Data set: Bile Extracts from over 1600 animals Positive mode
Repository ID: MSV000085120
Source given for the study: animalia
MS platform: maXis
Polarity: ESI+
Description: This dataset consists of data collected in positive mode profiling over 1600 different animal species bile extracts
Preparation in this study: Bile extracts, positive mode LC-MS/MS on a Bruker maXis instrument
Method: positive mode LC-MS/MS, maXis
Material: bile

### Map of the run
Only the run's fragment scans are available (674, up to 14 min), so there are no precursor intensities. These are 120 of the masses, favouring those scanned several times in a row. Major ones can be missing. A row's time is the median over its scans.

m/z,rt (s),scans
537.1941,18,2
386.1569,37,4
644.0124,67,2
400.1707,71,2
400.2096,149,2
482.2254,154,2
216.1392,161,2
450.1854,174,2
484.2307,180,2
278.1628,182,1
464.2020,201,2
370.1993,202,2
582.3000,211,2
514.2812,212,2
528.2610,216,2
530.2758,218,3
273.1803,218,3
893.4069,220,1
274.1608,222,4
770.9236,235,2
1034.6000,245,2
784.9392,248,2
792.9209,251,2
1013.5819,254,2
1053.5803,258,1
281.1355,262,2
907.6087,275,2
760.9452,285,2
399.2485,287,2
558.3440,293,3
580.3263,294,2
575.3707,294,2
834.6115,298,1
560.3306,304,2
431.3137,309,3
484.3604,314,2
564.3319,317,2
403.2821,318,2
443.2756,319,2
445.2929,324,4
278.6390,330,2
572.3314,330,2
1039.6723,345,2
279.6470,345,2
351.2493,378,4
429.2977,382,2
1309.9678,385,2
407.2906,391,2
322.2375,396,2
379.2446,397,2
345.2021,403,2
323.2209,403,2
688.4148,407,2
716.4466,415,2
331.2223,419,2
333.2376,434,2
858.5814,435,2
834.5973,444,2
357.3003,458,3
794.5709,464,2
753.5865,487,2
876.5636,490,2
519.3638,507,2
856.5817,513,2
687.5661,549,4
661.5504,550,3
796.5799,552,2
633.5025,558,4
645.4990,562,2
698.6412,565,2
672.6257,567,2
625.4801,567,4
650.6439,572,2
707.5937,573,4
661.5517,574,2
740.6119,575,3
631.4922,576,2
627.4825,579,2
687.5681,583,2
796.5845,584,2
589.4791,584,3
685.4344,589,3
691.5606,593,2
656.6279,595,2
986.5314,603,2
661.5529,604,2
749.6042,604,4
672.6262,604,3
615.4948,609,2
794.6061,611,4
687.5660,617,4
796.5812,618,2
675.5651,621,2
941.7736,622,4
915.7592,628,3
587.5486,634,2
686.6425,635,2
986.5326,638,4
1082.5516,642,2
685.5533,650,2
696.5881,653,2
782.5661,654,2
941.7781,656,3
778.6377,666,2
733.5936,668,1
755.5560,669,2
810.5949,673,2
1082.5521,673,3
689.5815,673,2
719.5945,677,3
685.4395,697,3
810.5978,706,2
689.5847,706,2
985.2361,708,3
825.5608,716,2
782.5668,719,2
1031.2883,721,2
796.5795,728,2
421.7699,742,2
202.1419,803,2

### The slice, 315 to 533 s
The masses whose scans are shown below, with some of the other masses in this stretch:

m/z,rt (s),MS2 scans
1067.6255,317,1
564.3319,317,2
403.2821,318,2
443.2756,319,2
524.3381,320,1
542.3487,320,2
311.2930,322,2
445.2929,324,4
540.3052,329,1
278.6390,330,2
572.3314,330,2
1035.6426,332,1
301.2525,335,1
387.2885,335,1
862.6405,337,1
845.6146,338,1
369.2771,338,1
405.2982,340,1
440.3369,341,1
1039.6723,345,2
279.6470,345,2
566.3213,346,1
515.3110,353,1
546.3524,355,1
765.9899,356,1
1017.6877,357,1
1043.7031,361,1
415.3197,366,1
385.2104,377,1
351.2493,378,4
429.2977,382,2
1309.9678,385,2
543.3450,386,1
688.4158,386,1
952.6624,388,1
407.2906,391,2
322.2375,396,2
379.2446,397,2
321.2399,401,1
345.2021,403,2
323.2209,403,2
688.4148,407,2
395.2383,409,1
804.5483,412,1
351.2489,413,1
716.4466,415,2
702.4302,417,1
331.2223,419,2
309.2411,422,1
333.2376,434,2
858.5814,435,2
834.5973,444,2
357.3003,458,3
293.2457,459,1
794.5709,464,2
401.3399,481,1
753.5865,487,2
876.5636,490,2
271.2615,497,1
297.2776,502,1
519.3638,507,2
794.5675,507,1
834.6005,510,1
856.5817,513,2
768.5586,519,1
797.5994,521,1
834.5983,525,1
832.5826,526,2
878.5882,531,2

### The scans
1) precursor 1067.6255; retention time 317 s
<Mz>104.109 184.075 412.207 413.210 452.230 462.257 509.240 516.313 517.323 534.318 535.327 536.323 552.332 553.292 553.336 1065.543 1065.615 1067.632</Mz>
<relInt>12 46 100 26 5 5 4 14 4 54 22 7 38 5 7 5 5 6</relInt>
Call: Probably PC 18:2, C26H48NO8P, as [2M+H]+. This ion alone may not settle the call.

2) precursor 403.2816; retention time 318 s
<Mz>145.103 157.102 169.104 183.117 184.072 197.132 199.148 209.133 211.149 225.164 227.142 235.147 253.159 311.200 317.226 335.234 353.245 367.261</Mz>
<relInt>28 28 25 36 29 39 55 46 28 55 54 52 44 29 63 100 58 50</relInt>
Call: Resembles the [M+H-H2O]+ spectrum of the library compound (CC(C=CC(=O)O)C1CCC2C3C(O)C(O)C4CC(O)CCC4(C)C3CCC12C, m/z 389.2686); the precursor differs by +CH2. That gives C25H39O4+. The scaffold is a hypothesis.
Assigned peaks:
m/z 157.102 C12H13+
m/z 183.117 C14H15+
m/z 197.132 C15H17+
m/z 199.148 C15H19+
m/z 209.133 C16H17+
m/z 211.149 C16H19+
m/z 225.164 C17H21+
m/z 227.142 C16H19O+
m/z 317.226 C24H29+
m/z 335.234 C24H31O+
m/z 353.245 C24H33O2+
m/z 367.261 C25H35O2+ loss of 2 H2O

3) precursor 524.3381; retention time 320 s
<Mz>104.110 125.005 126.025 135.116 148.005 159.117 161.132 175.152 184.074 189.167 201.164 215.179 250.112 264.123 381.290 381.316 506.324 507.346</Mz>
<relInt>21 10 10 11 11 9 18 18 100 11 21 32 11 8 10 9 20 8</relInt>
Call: Mass differences fit H2O to 506.324. Candidate ion formulas, none certain: C29H50NO5S+ 0.54. The first would be C29H49NO5S as [M+H]+. If C29H50NO5S+: assigned product ions: 506.324 C29H48NO4S+, 264.123 C14H18NO4+, 250.112 C10H20NO4S+, 215.179 C16H23+, 201.164 C15H21+, 189.167 C11H25S+, 175.152 C10H23S+, 161.132 C12H17+, 159.117 C12H15+, 148.005 C4H6NO3S+, 135.116 C10H15+, 125.005 C6H5OS+. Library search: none.

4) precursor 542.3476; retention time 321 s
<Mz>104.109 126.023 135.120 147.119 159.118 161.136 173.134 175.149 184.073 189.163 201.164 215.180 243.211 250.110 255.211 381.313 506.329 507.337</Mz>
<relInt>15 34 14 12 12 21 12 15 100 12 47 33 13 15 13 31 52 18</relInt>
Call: C29H52NO6S+ fits the precursor's mass; [M+H]+ of C29H51NO6S. Structure not assigned.
Assigned peaks:
m/z 126.023 C2H8NO3S+
m/z 147.119 C8H19S+
m/z 159.118 C12H15+
m/z 161.136 C9H21S+
m/z 173.134 C10H21S+
m/z 175.149 C13H19+
m/z 189.163 C14H21+
m/z 201.164 C15H21+
m/z 215.180 C16H23+
m/z 250.110 C10H20NO4S+
m/z 381.313 C27H41O+
m/z 506.329 C29H48NO4S+ loss of 2 H2O

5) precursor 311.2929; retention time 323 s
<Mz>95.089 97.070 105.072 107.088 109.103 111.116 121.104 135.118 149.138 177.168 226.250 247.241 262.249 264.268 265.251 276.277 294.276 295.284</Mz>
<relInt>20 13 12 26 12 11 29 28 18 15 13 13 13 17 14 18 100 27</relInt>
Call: Ion formula probably C20H39O2+. Much of the strong signal is not assigned to this ion.

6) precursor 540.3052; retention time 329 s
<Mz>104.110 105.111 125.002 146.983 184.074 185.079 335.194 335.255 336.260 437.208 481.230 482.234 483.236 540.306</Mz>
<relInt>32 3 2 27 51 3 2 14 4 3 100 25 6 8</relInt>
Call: [M+Na]+ of LPC 18:3, C26H48NO7P.
Assigned peaks:
m/z 146.983 C4H4O4P+
m/z 481.230 C23H39NaO7P+ loss of C3H9N
m/z 540.306 precursor

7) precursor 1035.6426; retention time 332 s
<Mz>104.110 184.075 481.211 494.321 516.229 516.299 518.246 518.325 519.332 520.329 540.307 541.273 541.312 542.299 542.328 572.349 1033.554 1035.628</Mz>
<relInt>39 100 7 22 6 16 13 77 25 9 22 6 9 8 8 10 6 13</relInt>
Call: Appears at about the same time as scan 6, and together they fit one molecule, C26H48NO7P, as [M+Na]+ there and [2M+H]+ here. Tentatively the lipid LPC 18:3 (C26H48NO7P, [2M+H]+). This ion alone may not settle the call.
Assigned peaks:
m/z 572.349 C26H56NO8P2+
m/z 1035.628 precursor

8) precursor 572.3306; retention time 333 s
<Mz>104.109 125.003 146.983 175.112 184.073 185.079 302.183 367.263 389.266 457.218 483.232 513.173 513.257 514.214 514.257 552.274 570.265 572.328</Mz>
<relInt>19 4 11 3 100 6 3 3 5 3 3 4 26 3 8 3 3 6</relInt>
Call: Ion formula probably C27H52NNaO8P+. This ion alone may not settle the call.
Assigned peaks:
m/z 513.257 C24H43NaO8P+ loss of C3H9N
m/z 514.257 C23H42NNaO8P+ loss of C4H10
m/z 572.328 precursor

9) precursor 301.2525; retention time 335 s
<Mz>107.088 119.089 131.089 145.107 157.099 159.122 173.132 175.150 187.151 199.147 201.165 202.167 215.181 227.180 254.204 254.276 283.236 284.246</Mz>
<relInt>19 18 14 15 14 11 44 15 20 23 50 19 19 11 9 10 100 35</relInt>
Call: The ion is C21H33O+. This scan alone may not settle the call. Much of the strong signal is not assigned to this ion.

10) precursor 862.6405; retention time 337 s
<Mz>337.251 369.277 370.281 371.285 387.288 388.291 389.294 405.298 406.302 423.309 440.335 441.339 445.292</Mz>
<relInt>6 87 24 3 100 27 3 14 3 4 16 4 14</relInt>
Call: The ion is C50H88NO10+. This ion alone may not settle the call.
Assigned peaks:
m/z 337.251 C24H33O+
m/z 369.277 C25H37O2+
m/z 387.288 C25H39O3+
m/z 405.298 C25H41O4+
m/z 423.309 C25H43O5+

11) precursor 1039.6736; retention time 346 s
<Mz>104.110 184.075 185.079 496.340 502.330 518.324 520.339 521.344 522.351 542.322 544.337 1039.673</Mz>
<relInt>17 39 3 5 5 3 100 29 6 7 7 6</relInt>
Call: The ion is C52H101N2O14P2+. This ion alone may not settle the call. Much of the strong signal is not assigned to this ion.

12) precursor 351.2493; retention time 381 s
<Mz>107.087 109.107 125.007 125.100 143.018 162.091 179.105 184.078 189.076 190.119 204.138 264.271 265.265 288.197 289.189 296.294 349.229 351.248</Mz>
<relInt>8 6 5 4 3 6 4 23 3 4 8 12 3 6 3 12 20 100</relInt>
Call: Small ions: 107.087 C8H11+. Formula: undetermined. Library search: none.

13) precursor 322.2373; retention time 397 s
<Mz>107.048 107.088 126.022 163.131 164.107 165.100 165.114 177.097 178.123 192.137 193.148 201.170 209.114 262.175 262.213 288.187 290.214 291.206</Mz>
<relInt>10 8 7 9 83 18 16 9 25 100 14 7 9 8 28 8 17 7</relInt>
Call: Likely formula C19H31NO3 ([M+H]+, ion C19H32NO3+).
Assigned peaks:
m/z 107.048 C7H7O+
m/z 164.107 C10H14NO+
m/z 178.123 C11H16NO+
m/z 192.137 C12H18NO+

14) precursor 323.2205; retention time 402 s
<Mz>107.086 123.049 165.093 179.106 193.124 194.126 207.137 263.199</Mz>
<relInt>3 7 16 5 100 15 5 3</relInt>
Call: Ion formula probably C19H31O4+. This scan alone may not settle the call.
Assigned peaks:
m/z 179.106 C11H15O2+
m/z 193.124 C12H17O2+
m/z 207.137 C13H19O2+

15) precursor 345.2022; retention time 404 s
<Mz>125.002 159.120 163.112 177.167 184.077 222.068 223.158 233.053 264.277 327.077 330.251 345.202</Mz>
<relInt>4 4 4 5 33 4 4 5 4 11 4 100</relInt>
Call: Ion formula probably C19H30NaO4+. This ion alone may not settle the call.

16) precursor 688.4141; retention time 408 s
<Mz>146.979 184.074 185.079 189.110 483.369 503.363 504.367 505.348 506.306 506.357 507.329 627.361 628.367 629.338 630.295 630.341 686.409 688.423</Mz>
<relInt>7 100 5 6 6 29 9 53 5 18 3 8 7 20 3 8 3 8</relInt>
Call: The ion is C33H64NNaO10P+.
Assigned peaks:
m/z 189.110 C9H17O4+
m/z 627.361 C31H57NaO9P+ loss of C2H7NO
m/z 629.338 C30H55NaO10P+ loss of C3H9N
m/z 688.423 precursor

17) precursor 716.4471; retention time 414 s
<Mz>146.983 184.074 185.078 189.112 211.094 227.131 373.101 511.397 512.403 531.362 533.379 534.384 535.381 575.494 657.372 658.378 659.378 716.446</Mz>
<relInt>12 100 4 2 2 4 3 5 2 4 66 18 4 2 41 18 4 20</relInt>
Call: Ion formula probably C35H68NNaO10P+.
Assigned peaks:
m/z 657.372 C32H59NaO10P+ loss of C3H9N
m/z 716.446 precursor

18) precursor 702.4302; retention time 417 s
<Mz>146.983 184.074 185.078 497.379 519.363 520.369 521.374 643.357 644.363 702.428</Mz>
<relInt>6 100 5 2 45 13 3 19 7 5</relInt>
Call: The ion is C34H66NNaO10P+. Class: Glycerophospholipids.
Assigned peaks:
m/z 643.357 C31H57NaO10P+ loss of C3H9N
m/z 702.428 precursor

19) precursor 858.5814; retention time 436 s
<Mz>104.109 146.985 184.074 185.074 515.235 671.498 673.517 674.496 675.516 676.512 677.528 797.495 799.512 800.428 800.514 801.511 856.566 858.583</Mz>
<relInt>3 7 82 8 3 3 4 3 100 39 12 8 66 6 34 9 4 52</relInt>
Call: Likely formula C46H84NO11P ([M+H]+, ion C46H85NO11P+). This scan alone may not settle the call.
Assigned peaks:
m/z 146.985 C4H4O4P+
m/z 799.512 C43H76O11P+ loss of C3H9N
m/z 800.514 C42H75NO11P+ loss of C4H10
m/z 858.583 precursor

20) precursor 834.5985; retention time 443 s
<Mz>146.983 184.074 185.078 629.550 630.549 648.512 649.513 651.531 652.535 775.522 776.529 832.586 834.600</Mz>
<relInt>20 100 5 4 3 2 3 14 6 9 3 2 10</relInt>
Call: Probably PC 40:6, C48H84NO8P, as [M+H]+. This scan alone may not settle the call.
Assigned peaks:
m/z 146.983 C4H4O4P+
m/z 775.522 C45H76O8P+ loss of C3H9N
m/z 834.600 precursor

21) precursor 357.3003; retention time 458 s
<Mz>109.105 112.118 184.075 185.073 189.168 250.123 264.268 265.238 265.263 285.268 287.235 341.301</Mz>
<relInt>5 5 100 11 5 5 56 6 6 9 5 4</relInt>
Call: Candidate ion formulas, none certain: C22H37N4+ 0.08. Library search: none.

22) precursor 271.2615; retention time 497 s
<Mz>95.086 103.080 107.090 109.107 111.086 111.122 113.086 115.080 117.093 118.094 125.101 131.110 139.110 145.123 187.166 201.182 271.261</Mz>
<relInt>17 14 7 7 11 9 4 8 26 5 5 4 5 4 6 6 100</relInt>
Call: Ion formula probably C17H35O2+.

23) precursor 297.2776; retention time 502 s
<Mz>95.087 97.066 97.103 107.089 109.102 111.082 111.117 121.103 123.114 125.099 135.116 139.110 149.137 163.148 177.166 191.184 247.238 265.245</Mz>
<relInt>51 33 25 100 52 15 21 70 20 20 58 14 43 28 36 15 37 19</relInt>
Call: Ion formula probably C19H37O2+. This scan alone may not settle the call. Much of the strong signal is not assigned to this ion.

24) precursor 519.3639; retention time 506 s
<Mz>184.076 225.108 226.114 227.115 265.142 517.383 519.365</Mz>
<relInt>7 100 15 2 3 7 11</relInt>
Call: Candidate ion formulas, none certain: C26H51N2O8+ 0.14. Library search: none.

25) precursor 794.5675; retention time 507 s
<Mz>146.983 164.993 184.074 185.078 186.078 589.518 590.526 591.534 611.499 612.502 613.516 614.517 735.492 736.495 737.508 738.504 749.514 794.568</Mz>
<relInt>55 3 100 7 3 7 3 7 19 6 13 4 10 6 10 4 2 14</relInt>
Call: Likely formula C45H80NO8P ([M+H]+, ion C45H81NO8P+). This scan alone may not settle the call.
Assigned peaks:
m/z 146.983 C4H4O4P+
m/z 589.518 C38H69O4+
m/z 591.534 C38H71O4+
m/z 735.492 C42H72O8P+ loss of C3H9N
m/z 736.495 C41H71NO8P+ loss of C4H10
m/z 737.508 C42H74O8P+ loss of C3H7N
m/z 738.504 C41H73NO8P+ loss of C4H8
m/z 794.568 precursor

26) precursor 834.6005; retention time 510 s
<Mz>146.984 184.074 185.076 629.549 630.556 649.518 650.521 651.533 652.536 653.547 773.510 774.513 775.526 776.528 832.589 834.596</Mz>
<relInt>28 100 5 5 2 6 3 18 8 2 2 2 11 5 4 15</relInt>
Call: Probably PC 40:6, C48H84NO8P, as [M+H]+. This scan alone may not settle the call.
Assigned peaks:
m/z 146.984 C4H4O4P+
m/z 629.549 C41H73O4+
m/z 775.526 C45H76O8P+ loss of C3H9N
m/z 834.596 precursor

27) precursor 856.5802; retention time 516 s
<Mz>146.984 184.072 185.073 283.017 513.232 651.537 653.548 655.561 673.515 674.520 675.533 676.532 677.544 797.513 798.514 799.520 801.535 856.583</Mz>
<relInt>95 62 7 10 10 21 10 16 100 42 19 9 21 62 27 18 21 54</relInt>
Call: Appears at about the same time as scan 26, and the two masses fit one molecule, C48H84NO8P, as [M+H]+ there and [M+Na]+ here. The ion is then C48H84NNaO8P+.
Assigned peaks:
m/z 146.984 C4H4O4P+
m/z 797.513 C45H75NaO8P+ loss of C3H9N
m/z 799.520 C45H77NaO8P+ loss of C3H7N
m/z 856.583 precursor

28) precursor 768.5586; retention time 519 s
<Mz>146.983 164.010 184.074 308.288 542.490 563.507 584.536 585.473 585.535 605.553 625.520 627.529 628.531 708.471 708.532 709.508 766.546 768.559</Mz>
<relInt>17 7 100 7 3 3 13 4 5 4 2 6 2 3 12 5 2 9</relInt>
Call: Ion formula probably C43H79NO8P+.
Assigned peaks:
m/z 146.983 C4H4O4P+
m/z 164.010 C4H7NO4P+
m/z 585.535 C36H74O3P+
m/z 708.532 C41H75NO6P+ loss of C2H4O2
m/z 768.559 precursor

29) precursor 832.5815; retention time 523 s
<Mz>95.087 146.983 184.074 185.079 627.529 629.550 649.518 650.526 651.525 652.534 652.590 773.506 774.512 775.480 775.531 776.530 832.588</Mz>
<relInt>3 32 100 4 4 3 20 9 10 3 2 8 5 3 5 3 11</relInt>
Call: Ion formula probably C46H84NNaO8P+. Class: Glycerophospholipids.
Assigned peaks:
m/z 146.983 C4H4O4P+
m/z 773.506 C43H75NaO8P+ loss of C3H9N
m/z 775.531 C43H77NaO8P+ loss of C3H7N
m/z 832.588 precursor

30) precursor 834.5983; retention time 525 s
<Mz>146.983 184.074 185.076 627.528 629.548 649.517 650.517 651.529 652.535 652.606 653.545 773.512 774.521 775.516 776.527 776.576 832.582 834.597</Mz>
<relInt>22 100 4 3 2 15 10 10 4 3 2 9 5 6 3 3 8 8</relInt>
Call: Likely formula C48H84NO8P ([M+H]+, ion C48H85NO8P+). Class: Glycerophospholipids.
Assigned peaks:
m/z 146.983 C4H4O4P+
m/z 834.597 precursor

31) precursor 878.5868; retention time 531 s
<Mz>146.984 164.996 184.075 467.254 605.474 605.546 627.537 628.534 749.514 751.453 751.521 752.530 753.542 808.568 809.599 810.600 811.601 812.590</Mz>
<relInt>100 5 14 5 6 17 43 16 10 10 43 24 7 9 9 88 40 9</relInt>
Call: Ion formula probably C47H86NNaO10P+. This ion alone may not settle the call.
Assigned peaks:
m/z 146.984 C4H4O4P+
m/z 751.453 C39H69NaO10P+

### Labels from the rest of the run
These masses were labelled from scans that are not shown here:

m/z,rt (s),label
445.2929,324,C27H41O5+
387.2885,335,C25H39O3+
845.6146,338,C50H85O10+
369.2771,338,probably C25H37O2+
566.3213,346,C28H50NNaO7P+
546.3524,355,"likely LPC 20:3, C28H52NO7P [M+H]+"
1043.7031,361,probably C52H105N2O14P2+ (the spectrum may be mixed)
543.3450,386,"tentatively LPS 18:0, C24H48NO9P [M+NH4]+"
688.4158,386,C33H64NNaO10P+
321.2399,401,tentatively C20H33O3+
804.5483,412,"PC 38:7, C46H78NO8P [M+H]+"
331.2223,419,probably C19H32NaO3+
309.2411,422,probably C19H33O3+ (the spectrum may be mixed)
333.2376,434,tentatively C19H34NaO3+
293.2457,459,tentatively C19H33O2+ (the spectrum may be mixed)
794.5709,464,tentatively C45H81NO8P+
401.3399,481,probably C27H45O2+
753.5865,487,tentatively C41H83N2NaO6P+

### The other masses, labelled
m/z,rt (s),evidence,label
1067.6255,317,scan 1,"likely PC 18:2, C26H48NO8P [2M+H]+"
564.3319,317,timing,probably [M+Na]+ of the molecule that gives 542.3487 (C29H51NO6S)
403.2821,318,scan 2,C25H39O4+
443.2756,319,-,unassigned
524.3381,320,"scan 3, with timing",probably [M+H-H2O]+ of the molecule that gives 542.3487 (C29H51NO6S)
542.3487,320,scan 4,probably C29H51NO6S [M+H]+
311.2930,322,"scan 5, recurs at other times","tentatively C20H39O2+ (the spectrum may be mixed) (perhaps background, or a peak's tail)"
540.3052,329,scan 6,"LPC 18:3, C26H48NO7P [M+Na]+"
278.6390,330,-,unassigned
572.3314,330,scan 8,tentatively C27H52NNaO8P+
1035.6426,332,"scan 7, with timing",probably [2M+H]+ of the molecule that gives 540.3052 (LPC 18:3)
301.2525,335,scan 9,probably C21H33O+ (the spectrum may be mixed)
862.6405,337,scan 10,probably C50H88NO10+
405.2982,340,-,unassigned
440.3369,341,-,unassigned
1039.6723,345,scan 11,probably C52H101N2O14P2+ (the spectrum may be mixed)
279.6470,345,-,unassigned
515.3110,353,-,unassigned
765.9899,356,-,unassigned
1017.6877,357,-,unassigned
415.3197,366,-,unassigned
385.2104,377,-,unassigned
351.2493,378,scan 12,unassigned
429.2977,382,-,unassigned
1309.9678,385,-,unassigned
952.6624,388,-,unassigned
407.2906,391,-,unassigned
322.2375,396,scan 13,probably C19H31NO3 [M+H]+
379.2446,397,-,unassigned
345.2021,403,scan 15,tentatively C19H30NaO4+
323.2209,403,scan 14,tentatively C19H31O4+
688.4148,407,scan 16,C33H64NNaO10P+
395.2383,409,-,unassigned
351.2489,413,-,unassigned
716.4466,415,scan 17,tentatively C35H68NNaO10P+
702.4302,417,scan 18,C34H66NNaO10P+
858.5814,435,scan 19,probably C46H84NO11P [M+H]+
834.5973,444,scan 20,"likely PC 40:6, C48H84NO8P [M+H]+"
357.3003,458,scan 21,unassigned
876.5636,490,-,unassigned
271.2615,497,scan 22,tentatively C17H35O2+
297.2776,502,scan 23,tentatively C19H37O2+ (the spectrum may be mixed)
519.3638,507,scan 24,unassigned
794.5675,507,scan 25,probably C45H80NO8P [M+H]+
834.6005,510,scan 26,"likely PC 40:6, C48H84NO8P [M+H]+"
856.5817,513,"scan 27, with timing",probably [M+Na]+ of the molecule that gives 834.6005 (likely PC 40:6)
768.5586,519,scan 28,tentatively C43H79NO8P+
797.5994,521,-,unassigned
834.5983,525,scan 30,probably C48H84NO8P [M+H]+
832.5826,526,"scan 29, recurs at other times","tentatively C46H84NNaO8P+ (perhaps background, or a peak's tail)"
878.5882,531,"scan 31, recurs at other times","tentatively C47H86NNaO10P+ (perhaps background, or a peak's tail)"

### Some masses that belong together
- At 320 s, 3 masses probably come from one molecule, C29H51NO6S: 542.3487 [M+H]+, 564.3319 [M+Na]+ and 524.3381 [M+H-H2O]+.
- At 329 s, 2 masses probably come from one molecule, LPC 18:3 (C26H48NO7P): 540.3052 [M+Na]+ and 1035.6426 [2M+H]+.
- At 510 s, 2 masses probably come from one molecule, likely PC 40:6 (C48H84NO8P): 834.6005 [M+H]+ and 856.5817 [M+Na]+.